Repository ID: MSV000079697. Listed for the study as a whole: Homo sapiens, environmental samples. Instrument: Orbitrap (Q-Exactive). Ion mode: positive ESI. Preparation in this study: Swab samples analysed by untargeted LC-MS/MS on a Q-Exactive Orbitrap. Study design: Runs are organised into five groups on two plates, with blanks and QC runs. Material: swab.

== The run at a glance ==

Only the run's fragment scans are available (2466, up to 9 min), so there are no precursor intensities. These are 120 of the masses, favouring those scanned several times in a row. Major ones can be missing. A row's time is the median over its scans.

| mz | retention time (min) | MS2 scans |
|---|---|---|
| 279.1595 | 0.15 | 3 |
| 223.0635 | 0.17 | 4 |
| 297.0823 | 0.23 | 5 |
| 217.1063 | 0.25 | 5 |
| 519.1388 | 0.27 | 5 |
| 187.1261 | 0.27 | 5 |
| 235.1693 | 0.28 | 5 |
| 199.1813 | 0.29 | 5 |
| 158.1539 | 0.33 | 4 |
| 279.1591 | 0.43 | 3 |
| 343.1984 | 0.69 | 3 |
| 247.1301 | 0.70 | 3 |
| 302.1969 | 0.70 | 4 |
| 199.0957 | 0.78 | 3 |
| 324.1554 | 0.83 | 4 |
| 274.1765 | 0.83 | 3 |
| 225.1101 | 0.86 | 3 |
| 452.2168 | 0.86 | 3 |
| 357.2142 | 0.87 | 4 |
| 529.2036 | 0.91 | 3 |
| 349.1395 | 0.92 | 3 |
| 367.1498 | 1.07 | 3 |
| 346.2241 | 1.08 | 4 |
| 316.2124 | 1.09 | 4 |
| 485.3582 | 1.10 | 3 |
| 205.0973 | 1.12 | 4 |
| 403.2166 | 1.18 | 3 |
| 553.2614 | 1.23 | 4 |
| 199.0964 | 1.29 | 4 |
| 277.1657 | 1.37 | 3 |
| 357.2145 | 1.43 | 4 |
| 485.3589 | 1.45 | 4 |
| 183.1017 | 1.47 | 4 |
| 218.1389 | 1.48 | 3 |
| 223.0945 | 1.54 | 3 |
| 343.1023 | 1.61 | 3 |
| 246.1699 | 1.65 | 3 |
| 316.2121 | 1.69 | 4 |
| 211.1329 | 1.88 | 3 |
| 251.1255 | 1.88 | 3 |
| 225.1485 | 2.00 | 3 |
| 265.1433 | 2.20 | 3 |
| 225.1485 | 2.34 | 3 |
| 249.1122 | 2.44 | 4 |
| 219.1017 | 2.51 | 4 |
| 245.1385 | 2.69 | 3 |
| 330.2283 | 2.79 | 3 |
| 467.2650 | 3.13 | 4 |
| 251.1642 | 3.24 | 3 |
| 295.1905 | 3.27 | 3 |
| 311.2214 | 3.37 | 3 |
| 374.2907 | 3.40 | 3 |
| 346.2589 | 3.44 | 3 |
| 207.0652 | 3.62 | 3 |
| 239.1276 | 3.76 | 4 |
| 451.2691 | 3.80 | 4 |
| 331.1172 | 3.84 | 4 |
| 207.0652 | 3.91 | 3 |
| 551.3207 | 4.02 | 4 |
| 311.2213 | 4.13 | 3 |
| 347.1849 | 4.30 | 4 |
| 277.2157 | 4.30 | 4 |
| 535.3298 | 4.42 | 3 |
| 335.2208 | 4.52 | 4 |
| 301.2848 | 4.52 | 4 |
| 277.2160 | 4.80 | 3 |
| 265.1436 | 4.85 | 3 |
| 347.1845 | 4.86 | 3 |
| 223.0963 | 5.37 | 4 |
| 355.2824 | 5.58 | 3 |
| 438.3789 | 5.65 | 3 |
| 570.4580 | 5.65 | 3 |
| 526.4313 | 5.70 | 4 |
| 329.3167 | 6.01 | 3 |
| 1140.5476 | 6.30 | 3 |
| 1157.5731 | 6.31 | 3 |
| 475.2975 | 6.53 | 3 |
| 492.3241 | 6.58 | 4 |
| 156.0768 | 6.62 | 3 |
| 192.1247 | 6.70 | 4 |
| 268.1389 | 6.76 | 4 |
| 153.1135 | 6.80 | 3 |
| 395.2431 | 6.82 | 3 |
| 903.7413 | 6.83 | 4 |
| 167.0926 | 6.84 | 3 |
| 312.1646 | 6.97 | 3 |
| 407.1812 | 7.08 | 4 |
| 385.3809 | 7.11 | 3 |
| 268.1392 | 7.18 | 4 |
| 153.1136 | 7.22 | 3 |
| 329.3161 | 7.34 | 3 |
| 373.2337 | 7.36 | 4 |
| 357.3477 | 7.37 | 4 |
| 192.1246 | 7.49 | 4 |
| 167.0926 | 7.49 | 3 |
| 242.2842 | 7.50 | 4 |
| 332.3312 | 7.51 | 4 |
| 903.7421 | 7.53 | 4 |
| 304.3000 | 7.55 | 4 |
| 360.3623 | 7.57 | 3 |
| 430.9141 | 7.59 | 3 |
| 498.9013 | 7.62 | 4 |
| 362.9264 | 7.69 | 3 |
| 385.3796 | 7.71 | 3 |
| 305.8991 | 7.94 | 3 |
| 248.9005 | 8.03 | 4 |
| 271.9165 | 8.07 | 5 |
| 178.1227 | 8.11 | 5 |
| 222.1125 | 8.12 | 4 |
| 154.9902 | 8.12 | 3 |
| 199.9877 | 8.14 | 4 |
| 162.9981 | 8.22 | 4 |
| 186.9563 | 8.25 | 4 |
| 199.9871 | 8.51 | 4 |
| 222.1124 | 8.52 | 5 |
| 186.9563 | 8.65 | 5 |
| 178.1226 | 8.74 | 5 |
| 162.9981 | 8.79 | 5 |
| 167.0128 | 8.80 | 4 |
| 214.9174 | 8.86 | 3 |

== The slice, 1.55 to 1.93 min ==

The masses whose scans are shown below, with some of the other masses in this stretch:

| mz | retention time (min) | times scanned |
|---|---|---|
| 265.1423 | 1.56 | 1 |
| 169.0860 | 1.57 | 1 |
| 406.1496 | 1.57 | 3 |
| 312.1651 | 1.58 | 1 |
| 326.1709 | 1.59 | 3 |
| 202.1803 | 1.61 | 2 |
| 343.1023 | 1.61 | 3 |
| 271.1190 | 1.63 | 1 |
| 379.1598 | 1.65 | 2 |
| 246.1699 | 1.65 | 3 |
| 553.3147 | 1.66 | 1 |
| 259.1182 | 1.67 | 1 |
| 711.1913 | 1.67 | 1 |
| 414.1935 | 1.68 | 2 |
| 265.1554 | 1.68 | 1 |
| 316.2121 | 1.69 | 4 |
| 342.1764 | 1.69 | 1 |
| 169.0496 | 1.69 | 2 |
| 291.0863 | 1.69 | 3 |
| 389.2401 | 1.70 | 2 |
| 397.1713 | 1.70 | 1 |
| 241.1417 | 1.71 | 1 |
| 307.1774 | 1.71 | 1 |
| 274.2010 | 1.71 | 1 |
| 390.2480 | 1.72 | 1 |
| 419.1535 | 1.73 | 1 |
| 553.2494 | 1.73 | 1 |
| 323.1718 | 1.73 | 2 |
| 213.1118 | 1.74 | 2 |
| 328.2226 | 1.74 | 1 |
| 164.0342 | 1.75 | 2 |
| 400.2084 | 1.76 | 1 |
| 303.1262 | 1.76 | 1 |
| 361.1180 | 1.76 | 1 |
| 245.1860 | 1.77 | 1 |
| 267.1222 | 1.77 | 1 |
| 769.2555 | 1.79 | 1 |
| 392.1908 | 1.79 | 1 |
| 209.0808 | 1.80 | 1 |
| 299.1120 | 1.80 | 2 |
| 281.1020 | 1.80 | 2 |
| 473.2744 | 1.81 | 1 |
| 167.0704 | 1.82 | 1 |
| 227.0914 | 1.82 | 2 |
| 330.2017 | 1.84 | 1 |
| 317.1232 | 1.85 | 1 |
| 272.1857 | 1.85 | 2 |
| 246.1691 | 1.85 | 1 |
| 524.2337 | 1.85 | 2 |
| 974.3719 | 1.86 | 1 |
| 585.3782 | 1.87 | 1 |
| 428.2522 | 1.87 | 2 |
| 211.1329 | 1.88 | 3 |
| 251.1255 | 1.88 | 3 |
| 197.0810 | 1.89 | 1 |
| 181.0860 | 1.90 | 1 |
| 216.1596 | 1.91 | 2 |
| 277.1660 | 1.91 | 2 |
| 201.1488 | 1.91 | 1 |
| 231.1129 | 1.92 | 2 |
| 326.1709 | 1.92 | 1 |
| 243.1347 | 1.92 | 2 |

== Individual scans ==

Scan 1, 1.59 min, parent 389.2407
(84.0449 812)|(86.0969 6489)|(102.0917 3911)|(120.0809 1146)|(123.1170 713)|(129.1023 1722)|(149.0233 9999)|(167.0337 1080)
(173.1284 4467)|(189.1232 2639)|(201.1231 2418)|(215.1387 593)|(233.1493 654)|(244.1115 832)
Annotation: Low-mass fragments fit 129.1023 C6H13N2O+, 123.1170 C9H15+, 120.0809 C8H10N+, 102.0917 C5H12NO+, 86.0969 C5H12N+, 84.0449 C4H6NO+. Commonly read as 86.0969 (leucine or isoleucine immonium), though other structures fit. Formula: undetermined. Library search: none.

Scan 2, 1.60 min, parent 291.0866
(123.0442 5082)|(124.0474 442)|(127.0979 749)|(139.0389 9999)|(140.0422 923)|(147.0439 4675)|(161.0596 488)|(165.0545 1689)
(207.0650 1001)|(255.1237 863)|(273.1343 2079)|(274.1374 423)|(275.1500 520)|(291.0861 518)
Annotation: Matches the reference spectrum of epicatechin. Formula C15H14O6, ion [M+H]+, structure Oc1cc(O)c2c(c1)OC(c1ccc(O)c(O)c1)C(O)C2. Alternative with the same formula: 3`,4,4`,5,7-Pentahydroxyflavan (Oc1cc(O)c2c(c1)OC(c1ccc(O)c(O)c1)CC2O).
Peak assignments:
  123.0442 C7H7O2+
  139.0389 C7H7O3+
  147.0439 C9H7O2+
  161.0596 C10H9O2+
  165.0545 C9H9O3+
  207.0650 C11H11O4+
  291.0861 C15H15O6+ precursor

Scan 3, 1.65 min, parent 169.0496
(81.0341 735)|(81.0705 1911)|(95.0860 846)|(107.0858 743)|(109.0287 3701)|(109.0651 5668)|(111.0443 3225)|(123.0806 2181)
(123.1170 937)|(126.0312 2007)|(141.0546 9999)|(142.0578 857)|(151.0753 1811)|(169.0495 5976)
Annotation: Ion formula C8H9O4+; adduct and structure open. Confidence 1.00.
Peak assignments:
  81.0341 C5H5O+
  81.0705 C6H9+
  109.0287 C6H5O2+
  111.0443 C6H7O2+
  126.0312 C6H6O3+•
  141.0546 C7H9O3+
  169.0495 C8H9O4+ precursor

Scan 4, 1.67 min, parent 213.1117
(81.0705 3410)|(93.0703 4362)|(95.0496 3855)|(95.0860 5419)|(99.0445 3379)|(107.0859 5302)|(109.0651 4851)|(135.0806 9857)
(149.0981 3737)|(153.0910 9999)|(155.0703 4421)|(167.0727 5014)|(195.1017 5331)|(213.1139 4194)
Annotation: Mass differences fit H2O to 195.1017, C2H4O2 to 153.0910, C5H8O4 to 81.0705. Low-mass fragments fit 155.0703 C8H11O3+, 109.0651 C7H9O+, 107.0859 C8H11+, 99.0445 C5H7O2+, 95.0860 C7H11+, 95.0496 C6H7O+, 93.0703 C7H9+, 81.0705 C6H9+. Formula: undetermined. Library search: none.

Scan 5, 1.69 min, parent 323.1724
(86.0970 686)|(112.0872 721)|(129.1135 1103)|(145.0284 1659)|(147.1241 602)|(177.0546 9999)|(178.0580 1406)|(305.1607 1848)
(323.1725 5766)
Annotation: Ion C15H23N4O4+, likely [M+H]+ of C15H22N4O4; structure open. Confidence 0.93. Class: Cinnamic acids and derivatives.
Ranked candidates for C15H22N4O4 [M+H]+:
  COc1cc(C=CC(=O)NCCC(O)CNC(=N)N)ccc1O (in silico) (11%)
  COc1cc(C=CC(=O)NCC(O)CCNC(=N)N)ccc1O (in silico) (3%)
  something else (86%)
Peak assignments:
  86.0970 C5H12N+
  112.0872 C5H10N3+
  129.1135 C5H13N4+
  145.0284 C9H5O2+
  147.1241 C5H15N4O+
  177.0546 C10H9O3+
  305.1607 C15H21N4O3+
  323.1725 C15H23N4O4+ precursor

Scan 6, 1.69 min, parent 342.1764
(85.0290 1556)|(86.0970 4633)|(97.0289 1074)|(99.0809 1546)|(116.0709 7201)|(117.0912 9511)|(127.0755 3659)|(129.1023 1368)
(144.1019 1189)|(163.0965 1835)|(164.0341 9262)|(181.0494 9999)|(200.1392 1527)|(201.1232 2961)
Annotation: Ion formula C13H28NO9+; adduct and structure open. Confidence 0.96.
Peak assignments:
  85.0290 C4H5O2+
  97.0289 C5H5O2+
  99.0809 C6H11O+
  117.0912 C6H13O2+
  127.0755 C7H11O2+
  163.0965 C7H15O4+
  164.0341 C8H6NO3+
  181.0494 C9H9O4+

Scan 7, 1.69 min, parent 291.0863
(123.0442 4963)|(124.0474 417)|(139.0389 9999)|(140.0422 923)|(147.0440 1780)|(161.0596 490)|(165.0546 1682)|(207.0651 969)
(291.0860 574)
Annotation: Neutral formula C15H14O6 ([M+H]+); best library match epicatechin, SMILES Oc1cc(O)c2c(c1)OC(c1ccc(O)c(O)c1)C(O)C2. Ambiguous: 3`,4,4`,5,7-Pentahydroxyflavan (Oc1cc(O)c2c(c1)OC(c1ccc(O)c(O)c1)CC2O) fits too.
Peak assignments:
  123.0442 C7H7O2+
  139.0389 C7H7O3+
  147.0440 C9H7O2+
  161.0596 C10H9O2+
  165.0546 C9H9O3+
  207.0651 C11H11O4+
  291.0860 C15H15O6+ precursor

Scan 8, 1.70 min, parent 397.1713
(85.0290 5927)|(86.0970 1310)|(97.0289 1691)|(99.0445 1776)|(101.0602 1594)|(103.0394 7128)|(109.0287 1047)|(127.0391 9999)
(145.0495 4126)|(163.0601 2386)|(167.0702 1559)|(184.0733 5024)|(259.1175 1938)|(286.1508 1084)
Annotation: Low-mass fragments fit 127.0391 C6H7O3+, 109.0287 C6H5O2+, 103.0394 C4H7O3+, 101.0602 C5H9O2+, 99.0445 C5H7O2+, 97.0289 C5H5O2+, 86.0970 C5H12N+, 85.0290 C4H5O2+. Candidate ion formulas, none certain: C17H25N4O7+ 0.08. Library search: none.

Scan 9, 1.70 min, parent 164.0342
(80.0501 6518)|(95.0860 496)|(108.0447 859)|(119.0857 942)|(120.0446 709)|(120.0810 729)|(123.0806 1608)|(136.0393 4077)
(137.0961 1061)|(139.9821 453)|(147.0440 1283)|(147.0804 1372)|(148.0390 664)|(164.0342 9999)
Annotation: Ion formula C8H6NO3+; adduct and structure open. Confidence 0.98.
Peak assignments:
  80.0501 C5H6N+
  108.0447 C6H6NO+
  120.0446 C7H6NO+
  136.0393 C7H6NO2+
  164.0342 C8H6NO3+ precursor

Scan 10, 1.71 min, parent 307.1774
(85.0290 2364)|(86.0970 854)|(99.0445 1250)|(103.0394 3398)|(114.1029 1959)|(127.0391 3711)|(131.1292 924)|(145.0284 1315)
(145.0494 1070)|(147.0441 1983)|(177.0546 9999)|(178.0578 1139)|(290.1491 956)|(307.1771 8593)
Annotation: Candidate ion formulas, none certain: C15H23N4O3+ 0.78. If right, neutral C15H22N4O3, [M+H]+. Assuming C15H23N4O3+: fragments: 290.1491 C15H20N3O3+, 177.0546 C10H9O3+, 147.0441 C9H7O2+, 145.0284 C9H5O2+, 131.1292 C5H15N4+, 127.0391 C6H7O3+, 114.1029 C5H12N3+, 103.0394 C4H7O3+, 99.0445 C5H7O2+, 86.0970 C5H12N+, 85.0290 C4H5O2+. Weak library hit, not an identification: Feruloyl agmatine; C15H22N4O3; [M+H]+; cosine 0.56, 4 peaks.

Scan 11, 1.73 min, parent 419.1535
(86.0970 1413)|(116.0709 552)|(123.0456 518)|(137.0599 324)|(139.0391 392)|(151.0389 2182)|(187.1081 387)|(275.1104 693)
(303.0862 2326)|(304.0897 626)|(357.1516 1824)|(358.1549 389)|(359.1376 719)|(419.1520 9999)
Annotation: Low-mass fragments fit 139.0391 C7H7O3+, 116.0709 C5H10NO2+, 86.0970 C5H12N+. Commonly read as 86.0970 (leucine or isoleucine immonium), though other structures fit. Formula: undetermined. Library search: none.

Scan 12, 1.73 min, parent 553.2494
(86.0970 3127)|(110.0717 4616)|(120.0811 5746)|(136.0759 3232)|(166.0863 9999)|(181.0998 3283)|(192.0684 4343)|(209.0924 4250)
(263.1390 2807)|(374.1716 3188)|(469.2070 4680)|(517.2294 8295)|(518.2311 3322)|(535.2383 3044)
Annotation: Mass differences fit H2O to 535.2383, 2 H2O to 517.2294. Low-mass fragments fit 136.0759 C8H10NO+, 120.0811 C8H10N+, 86.0970 C5H12N+. Commonly read as 136.0759 (tyrosine immonium), 120.0811 (phenylalanine immonium), 86.0970 (leucine or isoleucine immonium), though other structures fit. Candidate ion formulas, none certain: C25H37N4O10+ 0.10. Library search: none.

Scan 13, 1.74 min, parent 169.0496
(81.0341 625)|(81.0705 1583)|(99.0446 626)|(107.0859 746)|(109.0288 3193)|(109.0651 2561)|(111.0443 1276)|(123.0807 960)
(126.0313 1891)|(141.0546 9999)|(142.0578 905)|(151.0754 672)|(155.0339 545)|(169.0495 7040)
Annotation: Ion formula C8H9O4+; adduct and structure open. Confidence 1.00.
Peak assignments:
  81.0341 C5H5O+
  81.0705 C6H9+
  99.0446 C5H7O2+
  109.0288 C6H5O2+
  111.0443 C6H7O2+
  126.0313 C6H6O3+•
  141.0546 C7H9O3+
  155.0339 C7H7O4+
  169.0495 C8H9O4+ precursor

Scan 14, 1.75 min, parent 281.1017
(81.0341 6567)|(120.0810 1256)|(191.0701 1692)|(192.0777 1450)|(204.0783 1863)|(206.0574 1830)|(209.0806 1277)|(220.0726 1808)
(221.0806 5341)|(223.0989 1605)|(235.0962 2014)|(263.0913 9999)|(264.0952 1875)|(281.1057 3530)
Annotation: Formula only (level 4): ion C14H17O6+; adduct uncertain.
Peak assignments:
  81.0341 C5H5O+
  191.0701 C11H11O3+
  192.0777 C11H12O3+•
  204.0783 C12H12O3+•
  206.0574 C11H10O4+•
  209.0806 C11H13O4+
  220.0726 C12H12O4+•
  221.0806 C12H13O4+
  235.0962 C13H15O4+
  263.0913 C14H15O5+

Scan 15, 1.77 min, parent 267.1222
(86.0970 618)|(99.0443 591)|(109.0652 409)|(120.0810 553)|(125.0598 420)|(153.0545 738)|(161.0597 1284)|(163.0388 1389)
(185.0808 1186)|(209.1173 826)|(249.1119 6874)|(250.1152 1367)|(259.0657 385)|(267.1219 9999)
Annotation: Best ion formula, uncertain: C14H19O5+. Confidence 0.83.
Peak assignments:
  99.0443 C5H7O2+
  109.0652 C7H9O+
  125.0598 C7H9O2+
  153.0545 C8H9O3+
  161.0597 C10H9O2+
  163.0388 C9H7O3+
  185.0808 C9H13O4+
  209.1173 C12H17O3+
  249.1119 C14H17O4+
  267.1219 C14H19O5+ precursor

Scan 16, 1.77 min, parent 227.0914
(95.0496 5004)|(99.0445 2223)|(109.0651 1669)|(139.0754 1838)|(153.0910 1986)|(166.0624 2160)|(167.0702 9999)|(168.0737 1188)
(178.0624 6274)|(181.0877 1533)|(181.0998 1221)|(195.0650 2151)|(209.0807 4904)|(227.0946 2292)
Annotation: Ion formula C11H15O5+; adduct and structure open. Confidence 1.00.
Peak assignments:
  95.0496 C6H7O+
  99.0445 C5H7O2+
  109.0651 C7H9O+
  139.0754 C8H11O2+
  153.0910 C9H13O2+
  166.0624 C9H10O3+•
  167.0702 C9H11O3+
  178.0624 C10H10O3+•
  195.0650 C10H11O4+
  209.0807 C11H13O4+

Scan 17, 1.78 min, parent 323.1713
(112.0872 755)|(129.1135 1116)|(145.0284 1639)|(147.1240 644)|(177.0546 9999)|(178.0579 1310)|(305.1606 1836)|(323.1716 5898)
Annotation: Ion C15H23N4O4+, likely [M+H]+ of C15H22N4O4; structure open. Confidence 0.95. Class: Cinnamic acids and derivatives.
Ranked candidates for C15H22N4O4 [M+H]+:
  COc1cc(C=CC(=O)NCCC(O)CNC(=N)N)ccc1O (in silico) (11%)
  COc1cc(C=CC(=O)NCC(O)CCNC(=N)N)ccc1O (in silico) (3%)
  something else (86%)
Peak assignments:
  112.0872 C5H10N3+
  129.1135 C5H13N4+
  145.0284 C9H5O2+
  147.1240 C5H15N4O+
  177.0546 C10H9O3+
  305.1606 C15H21N4O3+
  323.1716 C15H23N4O4+ precursor

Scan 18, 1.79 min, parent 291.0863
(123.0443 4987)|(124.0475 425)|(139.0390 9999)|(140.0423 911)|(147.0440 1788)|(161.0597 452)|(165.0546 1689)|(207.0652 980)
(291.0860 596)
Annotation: [M+H]+ of epicatechin (C15H14O6); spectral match. Oc1cc(O)c2c(c1)OC(c1ccc(O)c(O)c1)C(O)C2 Could also be 3`,4,4`,5,7-Pentahydroxyflavan (Oc1cc(O)c2c(c1)OC(c1ccc(O)c(O)c1)CC2O). Class: Phenylpropanoids and polyketides / Flavonoids.
Peak assignments:
  123.0443 C7H7O2+
  139.0390 C7H7O3+
  147.0440 C9H7O2+
  161.0597 C10H9O2+
  165.0546 C9H9O3+
  207.0652 C11H11O4+
  291.0860 C15H15O6+ precursor

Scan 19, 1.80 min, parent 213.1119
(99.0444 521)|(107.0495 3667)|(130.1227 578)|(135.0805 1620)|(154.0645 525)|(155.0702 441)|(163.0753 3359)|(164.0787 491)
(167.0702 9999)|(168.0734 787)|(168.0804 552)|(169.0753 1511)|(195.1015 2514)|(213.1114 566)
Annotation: Ion formula C11H17O4+; adduct and structure open. Confidence 1.00. Class: Phenols.
Peak assignments:
  99.0444 C5H7O2+
  107.0495 C7H7O+
  155.0702 C8H11O3+
  163.0753 C10H11O2+
  167.0702 C9H11O3+
  195.1015 C11H15O3+
  213.1114 C11H17O4+ precursor

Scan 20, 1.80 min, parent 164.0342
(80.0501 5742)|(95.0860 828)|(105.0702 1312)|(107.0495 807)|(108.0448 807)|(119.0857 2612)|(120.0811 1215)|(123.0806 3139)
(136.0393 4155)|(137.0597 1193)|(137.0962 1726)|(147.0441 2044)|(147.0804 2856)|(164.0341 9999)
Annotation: Ion formula C8H6NO3+; adduct and structure open.

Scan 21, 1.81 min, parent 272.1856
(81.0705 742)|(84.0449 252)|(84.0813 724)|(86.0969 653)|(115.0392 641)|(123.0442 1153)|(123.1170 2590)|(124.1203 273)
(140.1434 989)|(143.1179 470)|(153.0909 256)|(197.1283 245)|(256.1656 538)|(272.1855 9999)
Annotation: Ion C14H26NO4+, likely [M+H]+ of C14H25NO4; structure open. Confidence 0.91.
Ranked candidates for C14H25NO4 [M+H]+:
  CC1(C)CC(OC(=O)CCCC(=O)O)CC(C)(C)N1 (39%)
  COC(=O)CCC(=O)OC1CC(C)(C)NC(C)(C)C1 (24%)
  CC(CC(=O)OC1CC(C)(C)NC(C)(C)C1)C(=O)O (5%)
  something else (32%)
Peak assignments:
  81.0705 C6H9+
  84.0449 C4H6NO+
  84.0813 C5H10N+
  86.0969 C5H12N+
  115.0392 C5H7O3+
  123.0442 C7H7O2+
  123.1170 C9H15+
  140.1434 C9H18N+
  153.0909 C9H13O2+
  272.1855 C14H26NO4+ precursor

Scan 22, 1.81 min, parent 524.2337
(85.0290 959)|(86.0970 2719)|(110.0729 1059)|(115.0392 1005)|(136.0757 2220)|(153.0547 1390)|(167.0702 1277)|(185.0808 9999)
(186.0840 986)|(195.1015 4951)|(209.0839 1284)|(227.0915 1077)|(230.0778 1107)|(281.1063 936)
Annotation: Ion formula C22H38NO13+; adduct and structure open. This scan alone may not settle the call. Confidence 0.96.
Peak assignments:
  85.0290 C4H5O2+
  115.0392 C5H7O3+
  153.0547 C8H9O3+
  167.0702 C9H11O3+
  185.0808 C9H13O4+
  195.1015 C11H15O3+
  209.0839 C14H11NO+•
  227.0915 C11H15O5+
  230.0778 C10H14O6+•

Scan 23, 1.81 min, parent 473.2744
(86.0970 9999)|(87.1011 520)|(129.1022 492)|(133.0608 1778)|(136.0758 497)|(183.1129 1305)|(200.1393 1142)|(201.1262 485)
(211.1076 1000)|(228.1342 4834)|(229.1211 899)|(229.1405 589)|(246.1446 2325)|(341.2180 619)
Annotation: Best ion formula, uncertain: C20H37N6O7+. This scan alone may not settle the call. Confidence 0.70.
Peak assignments:
  86.0970 C5H12N+
  129.1022 C6H13N2O+
  133.0608 C4H9N2O3+
  136.0758 C8H10NO+
  183.1129 C9H15N2O2+
  200.1393 C9H18N3O2+
  211.1076 C10H15N2O3+
  228.1342 C10H18N3O3+
  246.1446 C10H20N3O4+
  341.2180 C16H29N4O4+

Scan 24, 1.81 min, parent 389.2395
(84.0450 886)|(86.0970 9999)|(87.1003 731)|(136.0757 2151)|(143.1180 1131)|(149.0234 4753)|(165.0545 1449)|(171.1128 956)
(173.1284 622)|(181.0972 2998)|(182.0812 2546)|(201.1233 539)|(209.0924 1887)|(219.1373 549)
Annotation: Low-mass fragments fit 143.1180 C7H15N2O+, 136.0757 C8H10NO+, 86.0970 C5H12N+, 84.0450 C4H6NO+. Commonly read as 136.0757 (tyrosine immonium), 86.0970 (leucine or isoleucine immonium), though other structures fit. Formula: undetermined. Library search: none.

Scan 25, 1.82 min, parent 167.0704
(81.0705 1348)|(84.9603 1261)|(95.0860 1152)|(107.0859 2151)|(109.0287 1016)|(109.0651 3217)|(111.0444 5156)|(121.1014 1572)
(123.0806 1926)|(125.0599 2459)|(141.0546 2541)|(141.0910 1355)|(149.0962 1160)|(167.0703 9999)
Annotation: Ion formula C9H11O3+; adduct and structure open. Confidence 1.00.
Peak assignments:
  81.0705 C6H9+
  95.0860 C7H11+
  109.0287 C6H5O2+
  109.0651 C7H9O+
  111.0444 C6H7O2+
  125.0599 C7H9O2+
  141.0546 C7H9O3+
  167.0703 C9H11O3+ precursor

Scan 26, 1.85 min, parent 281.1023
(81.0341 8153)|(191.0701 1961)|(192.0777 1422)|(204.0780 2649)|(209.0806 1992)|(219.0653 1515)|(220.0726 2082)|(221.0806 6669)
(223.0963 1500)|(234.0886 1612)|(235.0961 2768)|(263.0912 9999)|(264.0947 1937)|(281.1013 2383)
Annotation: Ion formula C14H17O6+; adduct and structure open. Confidence 0.99.
Peak assignments:
  81.0341 C5H5O+
  191.0701 C11H11O3+
  192.0777 C11H12O3+•
  204.0780 C12H12O3+•
  209.0806 C11H13O4+
  219.0653 C12H11O4+
  220.0726 C12H12O4+•
  221.0806 C12H13O4+
  223.0963 C12H15O4+
  234.0886 C13H14O4+•
  235.0961 C13H15O4+
  263.0912 C14H15O5+
  281.1013 C14H17O6+ precursor

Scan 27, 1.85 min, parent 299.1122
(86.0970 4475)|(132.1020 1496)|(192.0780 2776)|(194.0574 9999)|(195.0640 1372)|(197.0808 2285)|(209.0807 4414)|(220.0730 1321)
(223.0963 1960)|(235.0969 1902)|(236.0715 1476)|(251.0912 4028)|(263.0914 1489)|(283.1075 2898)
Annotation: Mass differences fit 2 H2O to 263.0914, CH2O2 + H2O to 235.0969. Low-mass fragments fit 132.1020 C6H14NO2+, 86.0970 C5H12N+. Formula: undetermined. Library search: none.

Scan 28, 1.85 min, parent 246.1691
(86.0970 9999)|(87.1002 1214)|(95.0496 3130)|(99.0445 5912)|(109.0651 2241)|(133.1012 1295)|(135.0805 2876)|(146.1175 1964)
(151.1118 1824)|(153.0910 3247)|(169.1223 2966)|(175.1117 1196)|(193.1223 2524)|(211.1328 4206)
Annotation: Ion formula C12H24NO4+; adduct and structure open. Confidence 0.98.
Peak assignments:
  95.0496 C6H7O+
  99.0445 C5H7O2+
  109.0651 C7H9O+
  151.1118 C10H15O+
  153.0910 C9H13O2+
  169.1223 C10H17O2+
  175.1117 C12H15O+
  193.1223 C12H17O2+
  211.1328 C12H19O3+

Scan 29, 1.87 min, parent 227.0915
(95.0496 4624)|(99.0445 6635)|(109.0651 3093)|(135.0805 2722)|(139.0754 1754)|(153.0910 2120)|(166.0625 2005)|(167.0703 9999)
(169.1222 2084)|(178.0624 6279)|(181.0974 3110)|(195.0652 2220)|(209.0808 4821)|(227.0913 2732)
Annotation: Ion formula C11H15O5+; adduct and structure open. Confidence 1.00.
Peak assignments:
  95.0496 C6H7O+
  99.0445 C5H7O2+
  109.0651 C7H9O+
  139.0754 C8H11O2+
  153.0910 C9H13O2+
  166.0625 C9H10O3+•
  167.0703 C9H11O3+
  178.0624 C10H10O3+•
  195.0652 C10H11O4+
  209.0808 C11H13O4+
  227.0913 C11H15O5+ precursor

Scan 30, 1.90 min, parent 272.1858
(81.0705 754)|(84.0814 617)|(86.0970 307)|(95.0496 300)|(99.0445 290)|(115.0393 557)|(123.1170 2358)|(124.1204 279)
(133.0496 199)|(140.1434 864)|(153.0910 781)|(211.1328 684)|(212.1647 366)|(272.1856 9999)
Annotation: Ion C14H26NO4+, likely [M+H]+ of C14H25NO4; structure open. Confidence 0.93.
Ranked candidates for C14H25NO4 [M+H]+:
  CC1(C)CC(OC(=O)CCCC(=O)O)CC(C)(C)N1 (39%)
  COC(=O)CCC(=O)OC1CC(C)(C)NC(C)(C)C1 (24%)
  CC(CC(=O)OC1CC(C)(C)NC(C)(C)C1)C(=O)O (5%)
  something else (32%)
Peak assignments:
  81.0705 C6H9+
  84.0814 C5H10N+
  86.0970 C5H12N+
  95.0496 C6H7O+
  99.0445 C5H7O2+
  115.0393 C5H7O3+
  123.1170 C9H15+
  133.0496 C5H9O4+
  140.1434 C9H18N+
  153.0910 C9H13O2+
  211.1328 C12H19O3+
  212.1647 C12H22NO2+
  272.1856 C14H26NO4+ precursor

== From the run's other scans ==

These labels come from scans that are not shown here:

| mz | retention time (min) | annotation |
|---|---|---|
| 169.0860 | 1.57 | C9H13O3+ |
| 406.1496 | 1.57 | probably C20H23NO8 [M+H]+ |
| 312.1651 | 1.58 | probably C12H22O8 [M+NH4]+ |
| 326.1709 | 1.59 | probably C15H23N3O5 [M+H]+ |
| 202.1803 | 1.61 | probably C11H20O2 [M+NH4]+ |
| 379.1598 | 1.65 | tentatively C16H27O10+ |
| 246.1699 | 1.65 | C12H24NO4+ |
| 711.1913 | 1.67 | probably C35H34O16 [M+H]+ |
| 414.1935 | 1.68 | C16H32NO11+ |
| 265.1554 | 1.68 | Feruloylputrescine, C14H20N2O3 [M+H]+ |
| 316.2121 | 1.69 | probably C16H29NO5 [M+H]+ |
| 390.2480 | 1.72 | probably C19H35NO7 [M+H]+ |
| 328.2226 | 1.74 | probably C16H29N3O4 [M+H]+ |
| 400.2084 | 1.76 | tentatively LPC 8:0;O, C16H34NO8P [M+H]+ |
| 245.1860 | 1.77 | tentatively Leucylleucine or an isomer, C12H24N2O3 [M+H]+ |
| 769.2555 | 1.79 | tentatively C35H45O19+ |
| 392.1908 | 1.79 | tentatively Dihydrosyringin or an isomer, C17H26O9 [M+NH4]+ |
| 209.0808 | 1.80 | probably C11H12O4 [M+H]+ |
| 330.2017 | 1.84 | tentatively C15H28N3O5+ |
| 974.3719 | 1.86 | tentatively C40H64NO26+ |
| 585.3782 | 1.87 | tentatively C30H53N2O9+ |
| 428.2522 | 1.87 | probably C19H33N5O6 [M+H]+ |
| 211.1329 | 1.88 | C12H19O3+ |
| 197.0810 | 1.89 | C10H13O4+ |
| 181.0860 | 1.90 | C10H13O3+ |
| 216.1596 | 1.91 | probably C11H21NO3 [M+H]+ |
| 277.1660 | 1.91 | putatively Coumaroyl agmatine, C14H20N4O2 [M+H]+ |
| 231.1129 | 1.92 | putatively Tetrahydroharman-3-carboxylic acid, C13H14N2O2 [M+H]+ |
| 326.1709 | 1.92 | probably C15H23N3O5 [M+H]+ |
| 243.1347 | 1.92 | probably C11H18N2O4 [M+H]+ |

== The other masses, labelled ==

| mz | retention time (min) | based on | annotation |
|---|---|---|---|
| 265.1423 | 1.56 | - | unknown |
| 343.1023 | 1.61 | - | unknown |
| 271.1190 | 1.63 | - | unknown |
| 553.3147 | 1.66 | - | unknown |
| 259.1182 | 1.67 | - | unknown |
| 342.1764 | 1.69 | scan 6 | C13H28NO9+ |
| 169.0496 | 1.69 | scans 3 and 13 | C8H9O4+ |
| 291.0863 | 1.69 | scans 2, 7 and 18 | putatively epicatechin or an isomer, C15H14O6 [M+H]+ |
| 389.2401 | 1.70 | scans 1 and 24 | unknown |
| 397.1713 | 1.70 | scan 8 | unknown |
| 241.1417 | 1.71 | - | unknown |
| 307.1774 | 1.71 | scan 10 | unknown |
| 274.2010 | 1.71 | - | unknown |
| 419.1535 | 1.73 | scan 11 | unknown |
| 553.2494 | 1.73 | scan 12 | unknown |
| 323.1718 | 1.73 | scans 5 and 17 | probably C15H22N4O4 [M+H]+ |
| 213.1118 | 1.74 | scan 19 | C11H17O4+ |
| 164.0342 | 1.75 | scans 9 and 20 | C8H6NO3+ |
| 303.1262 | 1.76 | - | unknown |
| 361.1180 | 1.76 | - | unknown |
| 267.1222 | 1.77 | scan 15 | tentatively C14H19O5+ |
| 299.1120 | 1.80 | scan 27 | unknown |
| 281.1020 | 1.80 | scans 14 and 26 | C14H17O6+ |
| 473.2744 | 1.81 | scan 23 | tentatively C20H37N6O7+ |
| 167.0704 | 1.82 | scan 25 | C9H11O3+ |
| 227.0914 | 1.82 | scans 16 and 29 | C11H15O5+ |
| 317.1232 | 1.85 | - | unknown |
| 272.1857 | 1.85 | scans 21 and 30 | probably C14H25NO4 [M+H]+ |
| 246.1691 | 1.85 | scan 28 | C12H24NO4+ |
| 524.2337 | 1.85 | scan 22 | probably C22H38NO13+ |
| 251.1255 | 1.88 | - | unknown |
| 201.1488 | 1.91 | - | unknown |